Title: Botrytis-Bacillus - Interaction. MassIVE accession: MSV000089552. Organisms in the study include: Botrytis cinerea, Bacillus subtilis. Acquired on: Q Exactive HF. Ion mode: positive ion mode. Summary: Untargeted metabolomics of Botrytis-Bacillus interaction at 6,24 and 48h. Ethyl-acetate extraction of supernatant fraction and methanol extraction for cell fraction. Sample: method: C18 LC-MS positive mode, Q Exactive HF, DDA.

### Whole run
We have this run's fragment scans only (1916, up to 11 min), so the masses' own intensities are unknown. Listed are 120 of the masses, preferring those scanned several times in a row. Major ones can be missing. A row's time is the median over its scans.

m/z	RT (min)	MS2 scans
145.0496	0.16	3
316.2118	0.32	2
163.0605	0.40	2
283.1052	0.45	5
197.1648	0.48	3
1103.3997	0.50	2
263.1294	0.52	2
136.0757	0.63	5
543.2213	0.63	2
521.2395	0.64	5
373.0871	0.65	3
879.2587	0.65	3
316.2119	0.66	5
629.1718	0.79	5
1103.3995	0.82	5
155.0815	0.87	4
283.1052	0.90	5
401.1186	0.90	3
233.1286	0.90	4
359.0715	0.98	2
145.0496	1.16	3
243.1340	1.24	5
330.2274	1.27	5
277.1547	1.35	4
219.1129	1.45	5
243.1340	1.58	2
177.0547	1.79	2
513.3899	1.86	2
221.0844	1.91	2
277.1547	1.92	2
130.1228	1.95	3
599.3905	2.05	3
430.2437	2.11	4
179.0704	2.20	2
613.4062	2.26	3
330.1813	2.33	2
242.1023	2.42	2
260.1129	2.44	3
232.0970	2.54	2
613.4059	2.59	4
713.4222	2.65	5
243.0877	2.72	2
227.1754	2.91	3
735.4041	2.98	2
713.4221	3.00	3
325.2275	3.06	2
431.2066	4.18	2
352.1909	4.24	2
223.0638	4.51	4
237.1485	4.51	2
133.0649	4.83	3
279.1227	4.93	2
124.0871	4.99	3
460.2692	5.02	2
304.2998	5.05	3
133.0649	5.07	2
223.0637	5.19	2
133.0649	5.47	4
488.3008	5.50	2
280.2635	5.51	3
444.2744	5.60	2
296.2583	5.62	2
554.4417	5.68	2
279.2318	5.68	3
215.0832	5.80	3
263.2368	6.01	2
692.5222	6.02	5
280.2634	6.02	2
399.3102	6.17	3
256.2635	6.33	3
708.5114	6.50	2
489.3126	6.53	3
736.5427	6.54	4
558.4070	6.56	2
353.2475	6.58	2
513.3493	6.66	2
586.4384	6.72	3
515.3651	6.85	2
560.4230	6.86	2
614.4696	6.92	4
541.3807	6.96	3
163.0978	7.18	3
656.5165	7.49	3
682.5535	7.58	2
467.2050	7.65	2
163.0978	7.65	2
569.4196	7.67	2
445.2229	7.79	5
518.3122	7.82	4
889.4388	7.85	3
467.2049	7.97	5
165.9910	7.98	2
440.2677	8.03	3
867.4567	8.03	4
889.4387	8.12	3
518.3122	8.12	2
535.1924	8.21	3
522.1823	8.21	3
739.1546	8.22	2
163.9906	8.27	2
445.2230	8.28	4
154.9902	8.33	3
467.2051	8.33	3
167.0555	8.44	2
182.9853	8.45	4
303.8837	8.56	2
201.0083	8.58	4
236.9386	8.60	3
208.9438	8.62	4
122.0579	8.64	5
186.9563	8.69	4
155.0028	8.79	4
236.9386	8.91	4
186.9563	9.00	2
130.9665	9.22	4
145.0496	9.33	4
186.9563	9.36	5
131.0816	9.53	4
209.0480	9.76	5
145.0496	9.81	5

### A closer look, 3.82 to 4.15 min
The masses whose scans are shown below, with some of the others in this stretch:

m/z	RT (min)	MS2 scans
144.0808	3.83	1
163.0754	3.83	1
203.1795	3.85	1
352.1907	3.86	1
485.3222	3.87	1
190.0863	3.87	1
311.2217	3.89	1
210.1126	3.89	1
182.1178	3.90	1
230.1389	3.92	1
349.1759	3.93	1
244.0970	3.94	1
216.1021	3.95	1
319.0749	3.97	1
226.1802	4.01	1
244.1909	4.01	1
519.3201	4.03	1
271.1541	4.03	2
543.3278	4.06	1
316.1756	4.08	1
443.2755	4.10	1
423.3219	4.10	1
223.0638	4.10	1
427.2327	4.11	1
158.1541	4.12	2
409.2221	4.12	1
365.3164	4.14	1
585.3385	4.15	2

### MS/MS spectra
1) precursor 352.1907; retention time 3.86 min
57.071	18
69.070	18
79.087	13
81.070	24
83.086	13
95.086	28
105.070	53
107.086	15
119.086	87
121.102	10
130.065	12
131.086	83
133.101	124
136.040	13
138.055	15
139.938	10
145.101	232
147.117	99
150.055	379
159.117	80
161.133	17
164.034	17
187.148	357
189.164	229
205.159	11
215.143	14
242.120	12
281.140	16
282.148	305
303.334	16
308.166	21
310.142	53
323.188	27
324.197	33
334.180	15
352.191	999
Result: Composition C22H26NO3+; not identified further. (p = 0.99).
Annotated peaks: 352.191: C22H26NO3+ precursor; 324.197: C21H26NO2+ loss of CO; 282.148: C18H20NO2+ loss of C4H6O; 189.164: C14H21+; 187.148: C14H19+; 164.034: C8H6NO3+; 161.133: C12H17+; 159.117: C12H15+; 150.055: C8H8NO2+; 147.117: C11H15+; 145.101: C11H13+; 133.101: C10H13+; 131.086: C10H11+; 119.086: C9H11+; 105.070: C8H9+; 95.086: C7H11+; 81.070: C6H9+; 69.070: C5H9+; 57.071: C4H9+

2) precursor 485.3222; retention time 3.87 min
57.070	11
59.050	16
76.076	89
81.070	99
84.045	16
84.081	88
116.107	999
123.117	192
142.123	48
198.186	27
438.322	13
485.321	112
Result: Ion formula probably C25H45N2O7+. (p = 0.76).
Annotated peaks: 485.321: C25H45N2O7+ precursor; 142.123: C8H16NO+; 123.117: C9H15+; 116.107: C6H14NO+; 84.081: C5H10N+; 81.070: C6H9+; 76.076: C3H10NO+

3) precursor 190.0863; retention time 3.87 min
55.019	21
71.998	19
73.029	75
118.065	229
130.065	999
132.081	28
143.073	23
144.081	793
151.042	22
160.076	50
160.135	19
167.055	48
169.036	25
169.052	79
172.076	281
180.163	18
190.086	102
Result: C11H12NO2+; most likely C11H11NO2 as [M+H]+. No structure assigned. (p = 0.90).
Chance of each structure for C11H11NO2 [M+H]+: 2-hydroxy-3-(1H-indol-3-yl)propanal, O=CC(O)Cc1c[nH]c2ccccc12 (0.25); 2-hydroxy-3-(1H-indol-2-yl)propanal, O=CC(O)Cc1cc2ccccc2[nH]1 (0.05); none of these (0.70)
Annotated peaks: 190.086: C11H12NO2+ precursor; 172.076: C11H10NO+ loss of H2O; 160.076: C10H10NO+ loss of CH2O; 144.081: C10H10N+ loss of CH2O2; 130.065: C9H8N+ loss of C2H4O2; 118.065: C8H8N+ loss of C3H4O2; 73.029: C3H5O2+

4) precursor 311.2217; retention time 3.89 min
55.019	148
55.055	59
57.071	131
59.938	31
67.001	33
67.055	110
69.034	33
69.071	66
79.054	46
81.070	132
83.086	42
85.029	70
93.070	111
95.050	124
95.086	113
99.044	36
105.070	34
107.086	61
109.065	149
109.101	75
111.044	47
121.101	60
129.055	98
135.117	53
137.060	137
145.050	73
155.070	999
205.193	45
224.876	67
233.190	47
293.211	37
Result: Composition C18H31O4+; not identified further. (p = 1.00).
Annotated peaks: 233.190: C16H25O+ loss of C2H6O3; 155.070: C8H11O3+; 145.050: C6H9O4+; 137.060: C8H9O2+; 135.117: C10H15+; 129.055: C6H9O3+; 121.101: C9H13+; 111.044: C6H7O2+; 109.101: C8H13+; 109.065: C7H9O+; 107.086: C8H11+; 95.086: C7H11+; 95.050: C6H7O+; 93.070: C7H9+; 85.029: C4H5O2+; 83.086: C6H11+; 81.070: C6H9+; 79.054: C6H7+; 69.071: C5H9+; 67.055: C5H7+; 57.071: C4H9+; 55.055: C4H7+; 55.019: C3H3O+

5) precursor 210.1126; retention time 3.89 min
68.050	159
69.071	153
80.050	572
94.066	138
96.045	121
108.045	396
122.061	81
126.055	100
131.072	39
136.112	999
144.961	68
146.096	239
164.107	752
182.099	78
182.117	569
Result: C11H16NO3+; most likely C11H15NO3 as [M+H]+. No structure assigned. (p = 1.00). Class: Carboxylic acids and derivatives.
Chance of each structure for C11H15NO3 [M+H]+: 2-(2-formylpyrrol-1-yl)-4-methylpentanoic acid, CC(C)CC(C(=O)O)n1cccc1C=O (0.24); 2-(2-formylpyrrol-1-yl)-3-methylpentanoic acid, CCC(C)C(C(=O)O)n1cccc1C=O (0.15); 6-(5-formyl-1H-pyrrol-2-yl)hexanoic acid, O=Cc1ccc(CCCCCC(=O)O)[nH]1 (0.05); none of these (0.56)
Annotated peaks: 182.117: C10H16NO2+ loss of CO; 164.107: C10H14NO+ loss of CH2O2; 146.096: C10H12N+ loss of CH2O2 + H2O; 136.112: C9H14N+ loss of C2H2O3; 126.055: C6H8NO2+ loss of C5H8O; 122.061: C7H8NO+ loss of C4H8O2; 108.045: C6H6NO+; 96.045: C5H6NO+; 94.066: C6H8N+; 80.050: C5H6N+; 69.071: C5H9+; 68.050: C4H6N+

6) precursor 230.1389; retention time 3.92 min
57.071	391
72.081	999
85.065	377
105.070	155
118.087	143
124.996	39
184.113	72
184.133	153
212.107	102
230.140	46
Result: C11H20NO4+; most likely C11H19NO4 as [M+H]+. No structure assigned. (p = 0.97).
Chance of each structure for C11H19NO4 [M+H]+: 3-methyl-2-[(4-methyl-2-oxopentanoyl)amino]butanoic acid, CC(C)CC(=O)C(=O)NC(C(=O)O)C(C)C (in silico) (0.06); CCC(C)C(=O)C(=O)NC(C(=O)O)C(C)C (in silico) (0.05); CCCCC(=O)C(=O)NC(C(=O)O)C(C)C (in silico) (0.04); none of these (0.85)
Annotated peaks: 230.140: C11H20NO4+ precursor; 184.133: C10H18NO2+ loss of CH2O2; 118.087: C5H12NO2+; 105.070: C8H9+; 85.065: C5H9O+; 72.081: C4H10N+; 57.071: C4H9+

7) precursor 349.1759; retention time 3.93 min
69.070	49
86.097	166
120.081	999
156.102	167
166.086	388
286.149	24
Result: C18H25N2O5+; most likely C18H24N2O5 as [M+H]+. No structure assigned. (p = 0.90). Class: Carboxylic acids and derivatives.
Annotated peaks: 166.086: C9H12NO2+; 156.102: C8H14NO2+; 120.081: C8H10N+; 86.097: C5H12N+; 69.070: C5H9+

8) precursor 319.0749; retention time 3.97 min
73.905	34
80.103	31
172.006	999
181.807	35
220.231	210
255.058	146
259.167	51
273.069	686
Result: C15H15N2O4S+; most likely C15H14N2O4S as [M+H]+. No structure assigned. (p = 0.97). Class: Carboxylic acids and derivatives.
Chance of each structure for C15H14N2O4S [M+H]+: CC(=O)c1nc(C(=O)NC(Cc2ccccc2)C(=O)O)cs1 (in silico) (0.15); none of these (0.85)
Annotated peaks: 273.069: C14H13N2O2S+ loss of CH2O2; 172.006: C6H6NO3S+

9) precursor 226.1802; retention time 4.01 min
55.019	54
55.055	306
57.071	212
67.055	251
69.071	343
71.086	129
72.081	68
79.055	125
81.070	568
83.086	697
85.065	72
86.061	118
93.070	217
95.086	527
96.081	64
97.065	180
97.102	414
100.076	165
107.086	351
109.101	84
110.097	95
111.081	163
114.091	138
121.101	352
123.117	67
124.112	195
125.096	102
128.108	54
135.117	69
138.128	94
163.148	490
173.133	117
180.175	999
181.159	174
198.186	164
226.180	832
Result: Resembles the [M+H-H2O]+ spectrum of FA 13:1;O2 (m/z 227.1642); the precursor differs by +HN -O. (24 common, 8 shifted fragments) Ion formula C13H24NO2+. Reads as O replaced by NH (such as acid to amide). The link is tentative.
Annotated peaks: 226.180: C13H24NO2+ precursor; 181.159: C12H21O+ loss of CH3NO; 180.175: C12H22N+ loss of CH2O2; 163.148: C12H19+ loss of CH5NO2; 138.128: C9H16N+ loss of C4H8O2; 135.117: C10H15+ loss of C3H9NO2; 128.108: C7H14NO+ loss of C6H10O; 125.096: C8H13O+; 124.112: C8H14N+; 123.117: C9H15+; 121.101: C9H13+; 114.091: C6H12NO+; 111.081: C7H11O+; 110.097: C7H12N+; 109.101: C8H13+; 107.086: C8H11+; 100.076: C5H10NO+; 97.102: C7H13+; 97.065: C6H9O+; 96.081: C6H10N+; 95.086: C7H11+; 93.070: C7H9+; 85.065: C5H9O+; 83.086: C6H11+; 81.070: C6H9+; 79.055: C6H7+; 72.081: C4H10N+; 71.086: C5H11+; 69.071: C5H9+; 67.055: C5H7+; 57.071: C4H9+; 55.055: C4H7+; 55.019: C3H3O+

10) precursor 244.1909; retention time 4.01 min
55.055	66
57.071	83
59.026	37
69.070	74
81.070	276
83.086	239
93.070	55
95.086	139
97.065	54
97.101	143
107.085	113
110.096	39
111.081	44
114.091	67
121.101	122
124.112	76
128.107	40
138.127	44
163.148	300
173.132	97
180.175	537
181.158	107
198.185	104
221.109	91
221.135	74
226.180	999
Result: C13H26NO3+; most likely C13H25NO3 as [M+H]+. No structure assigned. (p = 0.97). Class: Fatty Acyls.
Chance of each structure for C13H25NO3 [M+H]+: 13-amino-13-oxotridecanoic acid, NC(=O)CCCCCCCCCCCC(=O)O (in silico) (0.21); none of these (0.79)
Annotated peaks: 226.180: C13H24NO2+ loss of H2O; 198.185: C12H24NO+ loss of CH2O2; 181.158: C12H21O+ loss of CH5NO2; 180.175: C12H22N+ loss of CH2O2 + H2O; 173.132: C13H17+; 163.148: C12H19+; 138.127: C9H16N+; 124.112: C8H14N+; 121.101: C9H13+; 114.091: C6H12NO+; 111.081: C7H11O+; 107.085: C8H11+; 97.101: C7H13+; 97.065: C6H9O+; 95.086: C7H11+; 93.070: C7H9+; 83.086: C6H11+; 81.070: C6H9+; 69.070: C5H9+; 57.071: C4H9+; 55.055: C4H7+

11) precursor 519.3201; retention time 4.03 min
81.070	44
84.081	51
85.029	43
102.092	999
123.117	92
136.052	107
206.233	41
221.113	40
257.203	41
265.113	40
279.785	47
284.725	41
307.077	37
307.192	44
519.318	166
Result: Fragments with one fitting formula: 123.117 C9H15+, 102.092 C5H12NO+, 84.081 C5H10N+. Formula candidates: C25H48N2O7P+, score 0.09.

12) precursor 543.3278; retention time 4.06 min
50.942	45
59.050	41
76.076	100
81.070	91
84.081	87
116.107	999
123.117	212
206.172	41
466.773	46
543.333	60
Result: Formula candidates: C27H47N2O9+, score 0.65. Under C27H47N2O9+: peaks explained: 123.117 C9H15+, 116.107 C6H14NO+, 84.081 C5H10N+, 81.070 C6H9+, 76.076 C3H10NO+, 59.050 C3H7O+.

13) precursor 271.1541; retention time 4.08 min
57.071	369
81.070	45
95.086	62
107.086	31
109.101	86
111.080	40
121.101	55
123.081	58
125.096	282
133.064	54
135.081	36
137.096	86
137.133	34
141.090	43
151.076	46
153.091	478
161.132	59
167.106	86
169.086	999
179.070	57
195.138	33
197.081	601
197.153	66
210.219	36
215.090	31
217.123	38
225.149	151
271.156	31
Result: C14H23O5+; most likely C14H22O5 as [M+H]+. No structure assigned. (p = 0.86).
Annotated peaks: 271.156: C14H23O5+ precursor; 225.149: C13H21O3+ loss of CH2O2; 197.153: C12H21O2+ loss of C2H2O3; 197.081: C10H13O4+ loss of C4H10O; 169.086: C9H13O3+; 161.132: C12H17+; 153.091: C9H13O2+; 151.076: C9H11O2+; 137.096: C9H13O+; 133.064: C9H9O+; 125.096: C8H13O+; 123.081: C8H11O+; 121.101: C9H13+; 111.080: C7H11O+; 109.101: C8H13+; 95.086: C7H11+; 81.070: C6H9+; 57.071: C4H9+

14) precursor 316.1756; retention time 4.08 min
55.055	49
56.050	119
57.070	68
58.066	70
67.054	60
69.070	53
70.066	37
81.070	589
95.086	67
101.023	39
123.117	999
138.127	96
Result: Composition C15H26NO6+; not identified further. (p = 1.00).
Annotated peaks: 138.127: C9H16N+; 123.117: C9H15+; 95.086: C7H11+; 81.070: C6H9+; 69.070: C5H9+; 67.054: C5H7+; 58.066: C3H8N+; 57.070: C4H9+; 56.050: C3H6N+; 55.055: C4H7+

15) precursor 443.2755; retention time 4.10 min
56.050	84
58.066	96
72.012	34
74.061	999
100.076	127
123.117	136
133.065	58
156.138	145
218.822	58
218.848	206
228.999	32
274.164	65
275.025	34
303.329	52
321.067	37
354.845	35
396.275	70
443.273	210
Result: C22H39N2O7+; most likely C22H38N2O7 as [M+H]+. No structure assigned. (p = 0.75).
Annotated peaks: 443.273: C22H39N2O7+ precursor; 156.138: C9H18NO+; 133.065: C9H9O+; 123.117: C9H15+; 100.076: C5H10NO+; 74.061: C3H8NO+; 58.066: C3H8N+; 56.050: C3H6N+

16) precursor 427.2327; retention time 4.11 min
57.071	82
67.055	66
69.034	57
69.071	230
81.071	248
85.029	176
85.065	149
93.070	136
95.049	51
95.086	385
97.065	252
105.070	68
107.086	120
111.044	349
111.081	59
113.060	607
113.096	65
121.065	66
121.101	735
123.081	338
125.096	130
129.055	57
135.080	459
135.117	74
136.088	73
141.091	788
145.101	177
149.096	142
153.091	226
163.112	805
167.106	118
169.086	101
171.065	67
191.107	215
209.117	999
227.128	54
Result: C22H35O8+; most likely C22H34O8 as [M+H]+. No structure assigned. (p = 0.89).
Chance of each structure for C22H34O8 [M+H]+: Botcinin A, CCCCC(O)C=CC(=O)OC1C(C)OC2(C)C(OC(C)=O)C(C)C(=O)OC2C1C (0.26); none of these (0.74)
Annotated peaks: 227.128: C12H19O4+; 209.117: C12H17O3+; 191.107: C12H15O2+; 171.065: C8H11O4+; 169.086: C9H13O3+; 167.106: C10H15O2+; 163.112: C11H15O+; 153.091: C9H13O2+; 149.096: C10H13O+; 145.101: C11H13+; 141.091: C8H13O2+; 135.117: C10H15+; 135.080: C9H11O+; 129.055: C6H9O3+; 125.096: C8H13O+; 123.081: C8H11O+; 121.101: C9H13+; 121.065: C8H9O+; 113.096: C7H13O+; 113.060: C6H9O2+; 111.081: C7H11O+; 111.044: C6H7O2+; 107.086: C8H11+; 105.070: C8H9+; 97.065: C6H9O+; 95.086: C7H11+; 95.049: C6H7O+; 93.070: C7H9+; 85.065: C5H9O+; 85.029: C4H5O2+; 81.071: C6H9+; 69.071: C5H9+; 69.034: C4H5O+; 67.055: C5H7+; 57.071: C4H9+

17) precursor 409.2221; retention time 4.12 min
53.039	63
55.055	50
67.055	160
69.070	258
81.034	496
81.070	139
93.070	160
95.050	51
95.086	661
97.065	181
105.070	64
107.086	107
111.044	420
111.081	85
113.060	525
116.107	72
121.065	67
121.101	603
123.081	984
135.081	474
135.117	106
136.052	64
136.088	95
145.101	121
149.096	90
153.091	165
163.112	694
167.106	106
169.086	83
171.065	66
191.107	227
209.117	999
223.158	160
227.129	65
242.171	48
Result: Elutes with scan 16, and together they fit one molecule, C22H34O8, as [M+H]+ there and [M+H-H2O]+ here. That would make the ion C22H33O7+.
Chance of each structure: CCCC=CC=CC(=O)OC1C(C)OC2(C)C(OC(C)=O)C(C)C(=O)OC2C1C as [M+H]+ (in silico) (0.12); Botcinin A, CCCCC(O)C=CC(=O)OC1C(C)OC2(C)C(OC(C)=O)C(C)C(=O)OC2C1C as [M+H-H2O]+ (0.07); none of these (0.81)
Annotated peaks: 227.129: C12H19O4+; 209.117: C12H17O3+; 191.107: C12H15O2+; 171.065: C8H11O4+; 169.086: C9H13O3+; 167.106: C10H15O2+; 163.112: C11H15O+; 153.091: C9H13O2+; 149.096: C10H13O+; 145.101: C11H13+; 135.117: C10H15+; 135.081: C9H11O+; 123.081: C8H11O+; 121.101: C9H13+; 121.065: C8H9O+; 113.060: C6H9O2+; 111.081: C7H11O+; 111.044: C6H7O2+; 107.086: C8H11+; 105.070: C8H9+; 97.065: C6H9O+; 95.086: C7H11+; 95.050: C6H7O+; 93.070: C7H9+; 81.070: C6H9+; 81.034: C5H5O+; 69.070: C5H9+; 67.055: C5H7+; 55.055: C4H7+; 53.039: C4H5+

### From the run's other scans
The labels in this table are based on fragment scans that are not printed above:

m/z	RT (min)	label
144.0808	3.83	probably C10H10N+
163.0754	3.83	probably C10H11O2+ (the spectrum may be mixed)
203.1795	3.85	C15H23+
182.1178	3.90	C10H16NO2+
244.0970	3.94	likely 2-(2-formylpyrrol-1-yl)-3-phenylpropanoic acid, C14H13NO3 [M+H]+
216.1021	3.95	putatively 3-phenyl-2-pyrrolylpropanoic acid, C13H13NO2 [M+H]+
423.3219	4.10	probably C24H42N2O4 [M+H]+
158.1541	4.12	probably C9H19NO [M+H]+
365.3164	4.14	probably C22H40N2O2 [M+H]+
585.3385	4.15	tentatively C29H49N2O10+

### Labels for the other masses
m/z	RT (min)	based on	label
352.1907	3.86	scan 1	C22H26NO3+
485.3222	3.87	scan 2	tentatively C25H45N2O7+
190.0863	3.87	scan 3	probably C11H11NO2 [M+H]+
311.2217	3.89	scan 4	C18H31O4+
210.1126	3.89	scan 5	probably C11H15NO3 [M+H]+
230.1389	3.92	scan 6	probably C11H19NO4 [M+H]+
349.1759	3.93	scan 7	probably C18H24N2O5 [M+H]+
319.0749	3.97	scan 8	probably C15H14N2O4S [M+H]+
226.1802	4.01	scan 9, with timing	probably [M+H-H2O]+ of the molecule that gives 244.1909 (C13H25NO3)
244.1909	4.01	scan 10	probably C13H25NO3 [M+H]+
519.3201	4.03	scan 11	not assigned
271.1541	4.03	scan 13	probably C14H22O5 [M+H]+
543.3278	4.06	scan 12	not assigned
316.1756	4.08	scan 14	C15H26NO6+
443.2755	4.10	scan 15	probably C22H38N2O7 [M+H]+
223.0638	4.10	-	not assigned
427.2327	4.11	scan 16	probably C22H34O8 [M+H]+
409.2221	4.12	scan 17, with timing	probably [M+H-H2O]+ of the molecule that gives 427.2327 (C22H34O8)

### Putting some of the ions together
- At 4.01 min, 2 masses probably come from one molecule, C13H25NO3: 244.1909 [M+H]+ and 226.1802 [M+H-H2O]+.
- At 4.11 min, 2 masses probably come from one molecule, C22H34O8: 427.2327 [M+H]+ and 409.2221 [M+H-H2O]+.